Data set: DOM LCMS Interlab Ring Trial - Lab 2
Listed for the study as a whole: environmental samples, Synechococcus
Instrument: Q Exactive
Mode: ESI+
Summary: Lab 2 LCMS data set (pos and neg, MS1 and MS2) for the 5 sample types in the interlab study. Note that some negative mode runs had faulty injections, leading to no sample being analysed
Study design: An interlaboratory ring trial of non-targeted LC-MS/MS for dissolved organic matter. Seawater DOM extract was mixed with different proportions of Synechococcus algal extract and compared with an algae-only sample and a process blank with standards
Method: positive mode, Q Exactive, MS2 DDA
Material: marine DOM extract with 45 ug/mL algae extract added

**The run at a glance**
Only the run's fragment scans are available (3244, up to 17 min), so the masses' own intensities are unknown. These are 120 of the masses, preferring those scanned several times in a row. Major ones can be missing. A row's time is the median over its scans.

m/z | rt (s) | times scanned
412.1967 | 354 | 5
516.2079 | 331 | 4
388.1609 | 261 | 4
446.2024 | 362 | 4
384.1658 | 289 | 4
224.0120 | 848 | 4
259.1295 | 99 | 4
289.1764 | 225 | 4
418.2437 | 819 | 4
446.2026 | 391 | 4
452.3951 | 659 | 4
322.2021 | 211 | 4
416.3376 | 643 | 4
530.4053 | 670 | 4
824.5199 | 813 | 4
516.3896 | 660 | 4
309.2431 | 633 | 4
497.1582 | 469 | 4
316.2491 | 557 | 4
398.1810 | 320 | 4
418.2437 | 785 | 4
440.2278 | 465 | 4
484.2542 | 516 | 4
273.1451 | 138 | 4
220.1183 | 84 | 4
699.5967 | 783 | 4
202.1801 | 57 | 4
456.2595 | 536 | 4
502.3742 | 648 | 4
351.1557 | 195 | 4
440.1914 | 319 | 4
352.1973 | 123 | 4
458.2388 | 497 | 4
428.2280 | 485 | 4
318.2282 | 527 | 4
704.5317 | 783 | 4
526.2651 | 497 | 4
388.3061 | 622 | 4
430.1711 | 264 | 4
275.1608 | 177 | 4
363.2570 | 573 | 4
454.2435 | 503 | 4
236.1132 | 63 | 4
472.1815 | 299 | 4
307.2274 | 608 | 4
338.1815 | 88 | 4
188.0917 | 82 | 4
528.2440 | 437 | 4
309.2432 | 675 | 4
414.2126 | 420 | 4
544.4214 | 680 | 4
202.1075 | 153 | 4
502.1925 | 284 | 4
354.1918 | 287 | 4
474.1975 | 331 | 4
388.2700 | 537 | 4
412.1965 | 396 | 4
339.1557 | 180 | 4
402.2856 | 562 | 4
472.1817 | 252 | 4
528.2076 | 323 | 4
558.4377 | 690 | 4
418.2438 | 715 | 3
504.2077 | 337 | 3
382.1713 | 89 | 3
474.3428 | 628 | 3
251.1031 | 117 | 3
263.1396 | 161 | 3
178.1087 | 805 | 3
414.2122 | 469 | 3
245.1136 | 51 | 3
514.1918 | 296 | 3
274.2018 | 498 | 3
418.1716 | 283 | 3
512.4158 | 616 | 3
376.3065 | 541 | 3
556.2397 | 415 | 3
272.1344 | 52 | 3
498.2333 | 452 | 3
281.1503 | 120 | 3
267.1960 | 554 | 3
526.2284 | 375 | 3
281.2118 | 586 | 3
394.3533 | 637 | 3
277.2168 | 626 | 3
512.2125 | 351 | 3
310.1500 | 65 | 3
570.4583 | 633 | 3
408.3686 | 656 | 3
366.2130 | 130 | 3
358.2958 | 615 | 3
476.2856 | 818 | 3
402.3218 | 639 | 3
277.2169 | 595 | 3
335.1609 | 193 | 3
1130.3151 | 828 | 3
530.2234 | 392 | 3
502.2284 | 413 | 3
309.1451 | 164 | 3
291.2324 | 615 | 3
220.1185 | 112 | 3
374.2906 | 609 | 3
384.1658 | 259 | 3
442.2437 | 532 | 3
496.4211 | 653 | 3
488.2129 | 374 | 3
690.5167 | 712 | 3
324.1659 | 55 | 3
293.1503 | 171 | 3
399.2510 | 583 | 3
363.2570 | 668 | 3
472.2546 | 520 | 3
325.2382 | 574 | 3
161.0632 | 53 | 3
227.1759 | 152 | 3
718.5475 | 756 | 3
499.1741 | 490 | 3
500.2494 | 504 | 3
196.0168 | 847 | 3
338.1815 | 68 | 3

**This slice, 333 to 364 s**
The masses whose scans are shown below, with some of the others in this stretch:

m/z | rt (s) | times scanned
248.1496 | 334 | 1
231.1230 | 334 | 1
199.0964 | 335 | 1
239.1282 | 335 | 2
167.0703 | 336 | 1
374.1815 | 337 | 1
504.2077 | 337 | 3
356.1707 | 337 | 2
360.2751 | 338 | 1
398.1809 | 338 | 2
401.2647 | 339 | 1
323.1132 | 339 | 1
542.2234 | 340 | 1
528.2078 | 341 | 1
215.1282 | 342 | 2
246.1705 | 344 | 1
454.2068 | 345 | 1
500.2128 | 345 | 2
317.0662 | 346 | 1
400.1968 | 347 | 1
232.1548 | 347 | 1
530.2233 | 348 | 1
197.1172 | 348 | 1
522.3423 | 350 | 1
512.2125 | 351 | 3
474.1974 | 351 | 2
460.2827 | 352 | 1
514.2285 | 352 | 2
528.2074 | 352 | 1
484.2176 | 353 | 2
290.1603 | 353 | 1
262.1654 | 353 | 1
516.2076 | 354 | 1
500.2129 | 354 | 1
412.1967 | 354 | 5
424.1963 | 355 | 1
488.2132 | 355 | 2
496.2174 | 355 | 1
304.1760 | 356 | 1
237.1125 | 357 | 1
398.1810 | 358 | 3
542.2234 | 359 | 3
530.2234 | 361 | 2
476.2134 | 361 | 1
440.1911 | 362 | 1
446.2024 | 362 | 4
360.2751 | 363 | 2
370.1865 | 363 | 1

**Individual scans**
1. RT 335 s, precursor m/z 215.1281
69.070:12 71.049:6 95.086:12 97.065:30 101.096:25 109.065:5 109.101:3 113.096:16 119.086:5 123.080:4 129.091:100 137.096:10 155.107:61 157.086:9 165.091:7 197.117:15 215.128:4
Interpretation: The ion is C11H19O4+. (p = 0.99).
Peak formulas, by exact mass:
- 69.070 = C5H9+
- 71.049 = C4H7O+
- 95.086 = C7H11+
- 97.065 = C6H9O+
- 101.096 = C6H13O+
- 109.065 = C7H9O+
- 113.096 = C7H13O+
- 119.086 = C9H11+
- 129.091 = C7H13O2+
- 137.096 = C9H13O+
- 155.107 = C9H15O2+
- 157.086 = C8H13O3+
- 165.091 = C10H13O2+
- 197.117 = C11H17O3+
- 215.128 = C11H19O4+ precursor

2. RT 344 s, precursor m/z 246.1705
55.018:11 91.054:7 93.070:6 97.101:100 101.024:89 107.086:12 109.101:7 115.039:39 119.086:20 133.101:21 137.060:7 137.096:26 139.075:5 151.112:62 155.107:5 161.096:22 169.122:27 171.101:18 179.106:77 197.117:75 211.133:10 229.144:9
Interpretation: The ion is C12H24NO4+. (p = 1.00).
Peak formulas, by exact mass:
- 55.018 = C3H3O+
- 91.054 = C7H7+
- 93.070 = C7H9+
- 97.101 = C7H13+
- 101.024 = C4H5O3+
- 107.086 = C8H11+
- 109.101 = C8H13+
- 115.039 = C5H7O3+
- 119.086 = C9H11+
- 133.101 = C10H13+
- 137.096 = C9H13O+
- 151.112 = C10H15O+
- 155.107 = C9H15O2+
- 161.096 = C11H13O+
- 169.122 = C10H17O2+
- 171.101 = C9H15O3+
- 179.106 = C11H15O2+
- 197.117 = C11H17O3+
- 211.133 = C12H19O3+
- 229.144 = C12H21O4+

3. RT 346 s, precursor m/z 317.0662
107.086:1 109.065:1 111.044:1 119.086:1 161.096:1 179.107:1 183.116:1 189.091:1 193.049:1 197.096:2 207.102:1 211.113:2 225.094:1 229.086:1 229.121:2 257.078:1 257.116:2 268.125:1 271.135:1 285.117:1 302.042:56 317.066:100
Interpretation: The ion is C16H13O7+. (p = 0.97). Likely class: Flavonoids.
Peak formulas, by exact mass:
- 302.042 = C15H10O7+•
- 317.066 = C16H13O7+ precursor

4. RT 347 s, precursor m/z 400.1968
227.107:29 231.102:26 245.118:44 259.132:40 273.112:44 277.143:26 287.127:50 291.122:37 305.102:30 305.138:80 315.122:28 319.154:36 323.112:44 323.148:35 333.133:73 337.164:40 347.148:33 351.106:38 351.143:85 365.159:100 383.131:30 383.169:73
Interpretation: Likely formula C19H26O8 ([M+NH4]+, ion C19H30NO8+). (p = 0.98).
Peak formulas, by exact mass:
- 259.132 = C16H19O3+
- 273.112 = C16H17O4+
- 277.143 = C16H21O4+
- 287.127 = C17H19O4+
- 291.122 = C16H19O5+
- 305.102 = C16H17O6+
- 305.138 = C17H21O5+
- 315.122 = C18H19O5+
- 319.154 = C18H23O5+
- 323.112 = C16H19O7+
- 323.148 = C17H23O6+
- 333.133 = C18H21O6+
- 337.164 = C18H25O6+
- 347.148 = C19H23O6+
- 351.143 = C18H23O7+
- 365.159 = C19H25O7+
- 383.169 = C19H27O8+

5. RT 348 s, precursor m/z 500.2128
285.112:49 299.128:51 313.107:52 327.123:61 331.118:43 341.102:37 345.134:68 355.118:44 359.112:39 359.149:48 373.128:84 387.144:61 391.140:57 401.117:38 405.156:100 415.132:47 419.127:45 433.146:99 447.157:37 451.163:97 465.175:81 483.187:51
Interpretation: The ion is C23H34NO11+.

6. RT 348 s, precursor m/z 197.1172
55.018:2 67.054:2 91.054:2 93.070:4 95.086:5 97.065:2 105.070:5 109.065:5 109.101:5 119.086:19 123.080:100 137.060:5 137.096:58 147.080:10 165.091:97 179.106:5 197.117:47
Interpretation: The ion is C11H17O3+. (p = 1.00).
Peak formulas, by exact mass:
- 93.070 = C7H9+
- 95.086 = C7H11+
- 105.070 = C8H9+
- 109.065 = C7H9O+
- 109.101 = C8H13+
- 119.086 = C9H11+
- 137.060 = C8H9O2+
- 137.096 = C9H13O+
- 147.080 = C10H11O+
- 165.091 = C10H13O2+
- 179.106 = C11H15O2+
- 197.117 = C11H17O3+ precursor

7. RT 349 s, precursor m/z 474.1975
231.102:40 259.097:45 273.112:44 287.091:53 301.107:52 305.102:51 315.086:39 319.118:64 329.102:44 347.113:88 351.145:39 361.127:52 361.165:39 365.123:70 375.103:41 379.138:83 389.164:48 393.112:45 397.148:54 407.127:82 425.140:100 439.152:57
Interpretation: The ion is C21H32NO11+. (p = 0.97).
Peak formulas, by exact mass:
- 231.102 = C14H15O3+
- 259.097 = C15H15O4+
- 329.102 = C18H17O6+
- 347.113 = C18H19O7+
- 351.145 = C18H23O7+
- 361.127 = C19H21O7+
- 361.165 = C20H25O6+
- 365.123 = C18H21O8+
- 379.138 = C19H23O8+
- 397.148 = C19H25O9+

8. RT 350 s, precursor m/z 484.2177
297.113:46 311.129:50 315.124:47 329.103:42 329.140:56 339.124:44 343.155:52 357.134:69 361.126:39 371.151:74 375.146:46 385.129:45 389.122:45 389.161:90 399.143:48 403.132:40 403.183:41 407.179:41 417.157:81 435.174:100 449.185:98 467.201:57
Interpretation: The ion is C23H34NO10+.

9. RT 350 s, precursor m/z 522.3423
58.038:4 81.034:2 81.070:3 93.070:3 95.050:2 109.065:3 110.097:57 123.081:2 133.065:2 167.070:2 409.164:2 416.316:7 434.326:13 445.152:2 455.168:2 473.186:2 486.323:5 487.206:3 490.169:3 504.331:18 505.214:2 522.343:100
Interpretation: The ion is C29H48NO7+. (p = 0.99).
Peak formulas, by exact mass:
- 81.070 = C6H9+
- 93.070 = C7H9+
- 109.065 = C7H9O+
- 110.097 = C7H12N+
- 133.065 = C9H9O+
- 167.070 = C9H11O3+
- 416.316 = C26H42NO3+
- 434.326 = C26H44NO4+
- 486.323 = C29H44NO5+
- 504.331 = C29H46NO6+
- 522.343 = C29H48NO7+ precursor

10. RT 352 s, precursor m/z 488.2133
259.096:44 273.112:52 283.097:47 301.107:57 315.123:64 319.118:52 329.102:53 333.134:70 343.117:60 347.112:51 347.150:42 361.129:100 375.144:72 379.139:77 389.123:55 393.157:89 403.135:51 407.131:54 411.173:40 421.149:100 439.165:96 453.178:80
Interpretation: Tentative composition C22H34NO11+. (p = 0.78).
Peak formulas, by exact mass:
- 259.096 = C15H15O4+
- 343.117 = C19H19O6+
- 347.150 = C19H23O6+
- 361.129 = C19H21O7+
- 375.144 = C20H23O7+
- 379.139 = C19H23O8+
- 389.123 = C20H21O8+
- 421.149 = C21H25O9+
- 453.178 = C22H29O10+

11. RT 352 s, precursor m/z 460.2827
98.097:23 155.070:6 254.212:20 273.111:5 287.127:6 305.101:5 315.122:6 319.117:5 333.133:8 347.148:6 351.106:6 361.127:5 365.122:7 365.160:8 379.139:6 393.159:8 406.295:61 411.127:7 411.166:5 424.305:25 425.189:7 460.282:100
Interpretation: Neutral losses: HCl to 424.305. Fragments with one fitting formula: 155.070 C8H11O3+, 98.097 C6H12N+.

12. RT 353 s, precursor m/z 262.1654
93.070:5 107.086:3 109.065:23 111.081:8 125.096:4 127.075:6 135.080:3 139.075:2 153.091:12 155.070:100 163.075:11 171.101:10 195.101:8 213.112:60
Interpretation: Likely formula C12H20O5 ([M+NH4]+, ion C12H24NO5+). (p = 0.99).
Peak formulas, by exact mass:
- 93.070 = C7H9+
- 109.065 = C7H9O+
- 111.081 = C7H11O+
- 125.096 = C8H13O+
- 127.075 = C7H11O2+
- 153.091 = C9H13O2+
- 163.075 = C10H11O2+
- 171.101 = C9H15O3+
- 195.101 = C11H15O3+
- 213.112 = C11H17O4+

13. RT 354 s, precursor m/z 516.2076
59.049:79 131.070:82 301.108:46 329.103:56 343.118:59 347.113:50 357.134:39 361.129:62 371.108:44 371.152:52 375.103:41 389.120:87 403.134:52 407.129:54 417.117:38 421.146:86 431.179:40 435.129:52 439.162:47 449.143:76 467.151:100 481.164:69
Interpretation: Tentative composition C23H34NO12+.

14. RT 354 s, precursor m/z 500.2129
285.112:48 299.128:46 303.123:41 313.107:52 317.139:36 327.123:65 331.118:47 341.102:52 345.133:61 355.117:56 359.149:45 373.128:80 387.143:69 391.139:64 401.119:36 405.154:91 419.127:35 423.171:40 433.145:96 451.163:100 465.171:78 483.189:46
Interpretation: The ion is C23H34NO11+.

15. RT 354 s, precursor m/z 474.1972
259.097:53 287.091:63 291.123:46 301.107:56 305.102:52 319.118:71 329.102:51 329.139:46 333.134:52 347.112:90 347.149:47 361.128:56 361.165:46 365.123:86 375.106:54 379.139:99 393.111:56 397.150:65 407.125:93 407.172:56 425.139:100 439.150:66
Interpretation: The ion is C21H32NO11+. (p = 0.97).
Peak formulas, by exact mass:
- 259.097 = C15H15O4+
- 291.123 = C16H19O5+
- 329.102 = C18H17O6+
- 329.139 = C19H21O5+
- 333.134 = C18H21O6+
- 347.112 = C18H19O7+
- 347.149 = C19H23O6+
- 361.128 = C19H21O7+
- 361.165 = C20H25O6+
- 365.123 = C18H21O8+
- 375.106 = C19H19O8+
- 379.139 = C19H23O8+
- 397.150 = C19H25O9+

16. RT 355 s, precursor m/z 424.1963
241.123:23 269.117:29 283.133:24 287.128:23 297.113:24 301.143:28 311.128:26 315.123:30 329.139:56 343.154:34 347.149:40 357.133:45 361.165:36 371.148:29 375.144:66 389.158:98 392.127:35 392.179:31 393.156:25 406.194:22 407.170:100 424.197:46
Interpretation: The ion is C21H30NO8+. (p = 0.99).
Peak formulas, by exact mass:
- 241.123 = C16H17O2+
- 283.133 = C18H19O3+
- 287.128 = C17H19O4+
- 297.113 = C18H17O4+
- 301.143 = C18H21O4+
- 311.128 = C19H19O4+
- 315.123 = C18H19O5+
- 329.139 = C19H21O5+
- 343.154 = C20H23O5+
- 347.149 = C19H23O6+
- 357.133 = C20H21O6+
- 361.165 = C20H25O6+
- 371.148 = C21H23O6+
- 375.144 = C20H23O7+
- 393.156 = C20H25O8+
- 407.170 = C21H27O8+
- 424.197 = C21H30NO8+ precursor

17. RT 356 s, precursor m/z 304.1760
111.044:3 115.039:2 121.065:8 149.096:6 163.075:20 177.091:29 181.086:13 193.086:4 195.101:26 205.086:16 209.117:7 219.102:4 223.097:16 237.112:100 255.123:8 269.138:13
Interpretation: Likely formula C14H22O6 ([M+NH4]+, ion C14H26NO6+). (p = 0.99).
Peak formulas, by exact mass:
- 121.065 = C8H9O+
- 149.096 = C10H13O+
- 163.075 = C10H11O2+
- 177.091 = C11H13O2+
- 195.101 = C11H15O3+
- 205.086 = C12H13O3+
- 209.117 = C12H17O3+
- 223.097 = C12H15O4+
- 237.112 = C13H17O4+
- 255.123 = C13H19O5+
- 269.138 = C14H21O5+

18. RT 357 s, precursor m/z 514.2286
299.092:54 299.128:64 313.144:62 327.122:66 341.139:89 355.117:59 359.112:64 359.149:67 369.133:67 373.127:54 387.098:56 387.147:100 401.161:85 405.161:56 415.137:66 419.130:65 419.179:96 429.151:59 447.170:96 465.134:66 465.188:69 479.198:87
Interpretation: The ion is C24H36NO11+. A better scan would help confirm this. Some main peaks are unassigned, so the spectrum may be mixed.

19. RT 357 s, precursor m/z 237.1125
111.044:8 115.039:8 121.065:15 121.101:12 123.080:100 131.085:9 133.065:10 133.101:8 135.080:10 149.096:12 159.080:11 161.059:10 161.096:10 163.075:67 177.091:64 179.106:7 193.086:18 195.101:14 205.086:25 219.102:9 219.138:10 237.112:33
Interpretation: The ion is C13H17O4+. (p = 1.00).
Peak formulas, by exact mass:
- 111.044 = C6H7O2+
- 115.039 = C5H7O3+
- 121.065 = C8H9O+
- 121.101 = C9H13+
- 131.085 = C10H11+
- 133.065 = C9H9O+
- 133.101 = C10H13+
- 135.080 = C9H11O+
- 149.096 = C10H13O+
- 159.080 = C11H11O+
- 161.059 = C10H9O2+
- 161.096 = C11H13O+
- 163.075 = C10H11O2+
- 177.091 = C11H13O2+
- 179.106 = C11H15O2+
- 193.086 = C11H13O3+
- 195.101 = C11H15O3+
- 205.086 = C12H13O3+
- 219.102 = C13H15O3+
- 237.112 = C13H17O4+ precursor

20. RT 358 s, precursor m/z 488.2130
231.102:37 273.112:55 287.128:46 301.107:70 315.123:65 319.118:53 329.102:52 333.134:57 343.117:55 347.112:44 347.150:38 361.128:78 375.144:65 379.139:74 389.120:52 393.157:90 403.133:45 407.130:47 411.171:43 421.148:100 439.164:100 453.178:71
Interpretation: Tentative composition C22H34NO11+.

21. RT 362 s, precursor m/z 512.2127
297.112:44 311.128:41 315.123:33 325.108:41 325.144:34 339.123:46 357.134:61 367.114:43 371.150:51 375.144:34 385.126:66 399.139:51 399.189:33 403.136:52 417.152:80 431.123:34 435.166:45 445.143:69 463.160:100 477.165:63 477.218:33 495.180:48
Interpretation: Tentative composition C24H34NO11+.

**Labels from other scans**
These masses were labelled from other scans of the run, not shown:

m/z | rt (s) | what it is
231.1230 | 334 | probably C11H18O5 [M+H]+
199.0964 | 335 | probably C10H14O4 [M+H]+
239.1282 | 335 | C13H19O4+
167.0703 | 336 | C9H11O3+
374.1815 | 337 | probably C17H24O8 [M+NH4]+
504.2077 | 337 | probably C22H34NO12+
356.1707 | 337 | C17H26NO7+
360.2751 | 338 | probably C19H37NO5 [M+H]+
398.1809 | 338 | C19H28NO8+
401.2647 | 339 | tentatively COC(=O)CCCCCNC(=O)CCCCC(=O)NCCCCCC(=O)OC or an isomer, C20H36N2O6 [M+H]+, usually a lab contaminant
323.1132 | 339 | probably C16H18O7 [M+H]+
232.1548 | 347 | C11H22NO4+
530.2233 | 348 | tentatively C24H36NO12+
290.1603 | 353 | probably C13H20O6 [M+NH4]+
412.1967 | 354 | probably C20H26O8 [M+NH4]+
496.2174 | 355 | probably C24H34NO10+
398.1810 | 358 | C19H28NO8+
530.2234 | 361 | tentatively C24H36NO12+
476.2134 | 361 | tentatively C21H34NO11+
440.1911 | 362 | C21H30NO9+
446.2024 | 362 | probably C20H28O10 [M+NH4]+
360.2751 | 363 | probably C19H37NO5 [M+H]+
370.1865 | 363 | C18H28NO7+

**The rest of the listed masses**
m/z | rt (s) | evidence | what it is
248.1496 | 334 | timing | probably [M+NH4]+ of the molecule that gives 231.1230 (C11H18O5)
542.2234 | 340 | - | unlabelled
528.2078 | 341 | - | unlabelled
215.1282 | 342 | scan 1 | C11H19O4+
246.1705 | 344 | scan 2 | C12H24NO4+
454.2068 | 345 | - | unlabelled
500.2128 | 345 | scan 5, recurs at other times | probably C23H34NO11+ (perhaps background, or a peak's tail)
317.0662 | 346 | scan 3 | C16H13O7+
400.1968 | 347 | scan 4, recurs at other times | probably C19H26O8 [M+NH4]+ (perhaps background, or a peak's tail)
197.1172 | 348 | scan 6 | C11H17O3+
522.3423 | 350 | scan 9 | C29H48NO7+
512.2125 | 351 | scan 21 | tentatively C24H34NO11+
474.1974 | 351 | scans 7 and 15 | C21H32NO11+
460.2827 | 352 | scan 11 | unlabelled
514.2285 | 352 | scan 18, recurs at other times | probably C24H36NO11+ (the spectrum may be mixed) (perhaps background, or a peak's tail)
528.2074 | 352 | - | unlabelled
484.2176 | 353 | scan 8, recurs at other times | probably C23H34NO10+ (perhaps background, or a peak's tail)
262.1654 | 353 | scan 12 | probably C12H20O5 [M+NH4]+
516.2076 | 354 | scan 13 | tentatively C23H34NO12+
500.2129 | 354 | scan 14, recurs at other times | probably C23H34NO11+ (perhaps background, or a peak's tail)
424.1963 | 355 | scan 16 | C21H30NO8+
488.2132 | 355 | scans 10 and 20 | tentatively C22H34NO11+
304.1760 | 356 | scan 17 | probably C14H22O6 [M+NH4]+
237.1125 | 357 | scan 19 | C13H17O4+
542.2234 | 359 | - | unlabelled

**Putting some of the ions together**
- At 334 s, 2 masses probably come from one molecule, C11H18O5: 231.1230 [M+H]+ and 248.1496 [M+NH4]+.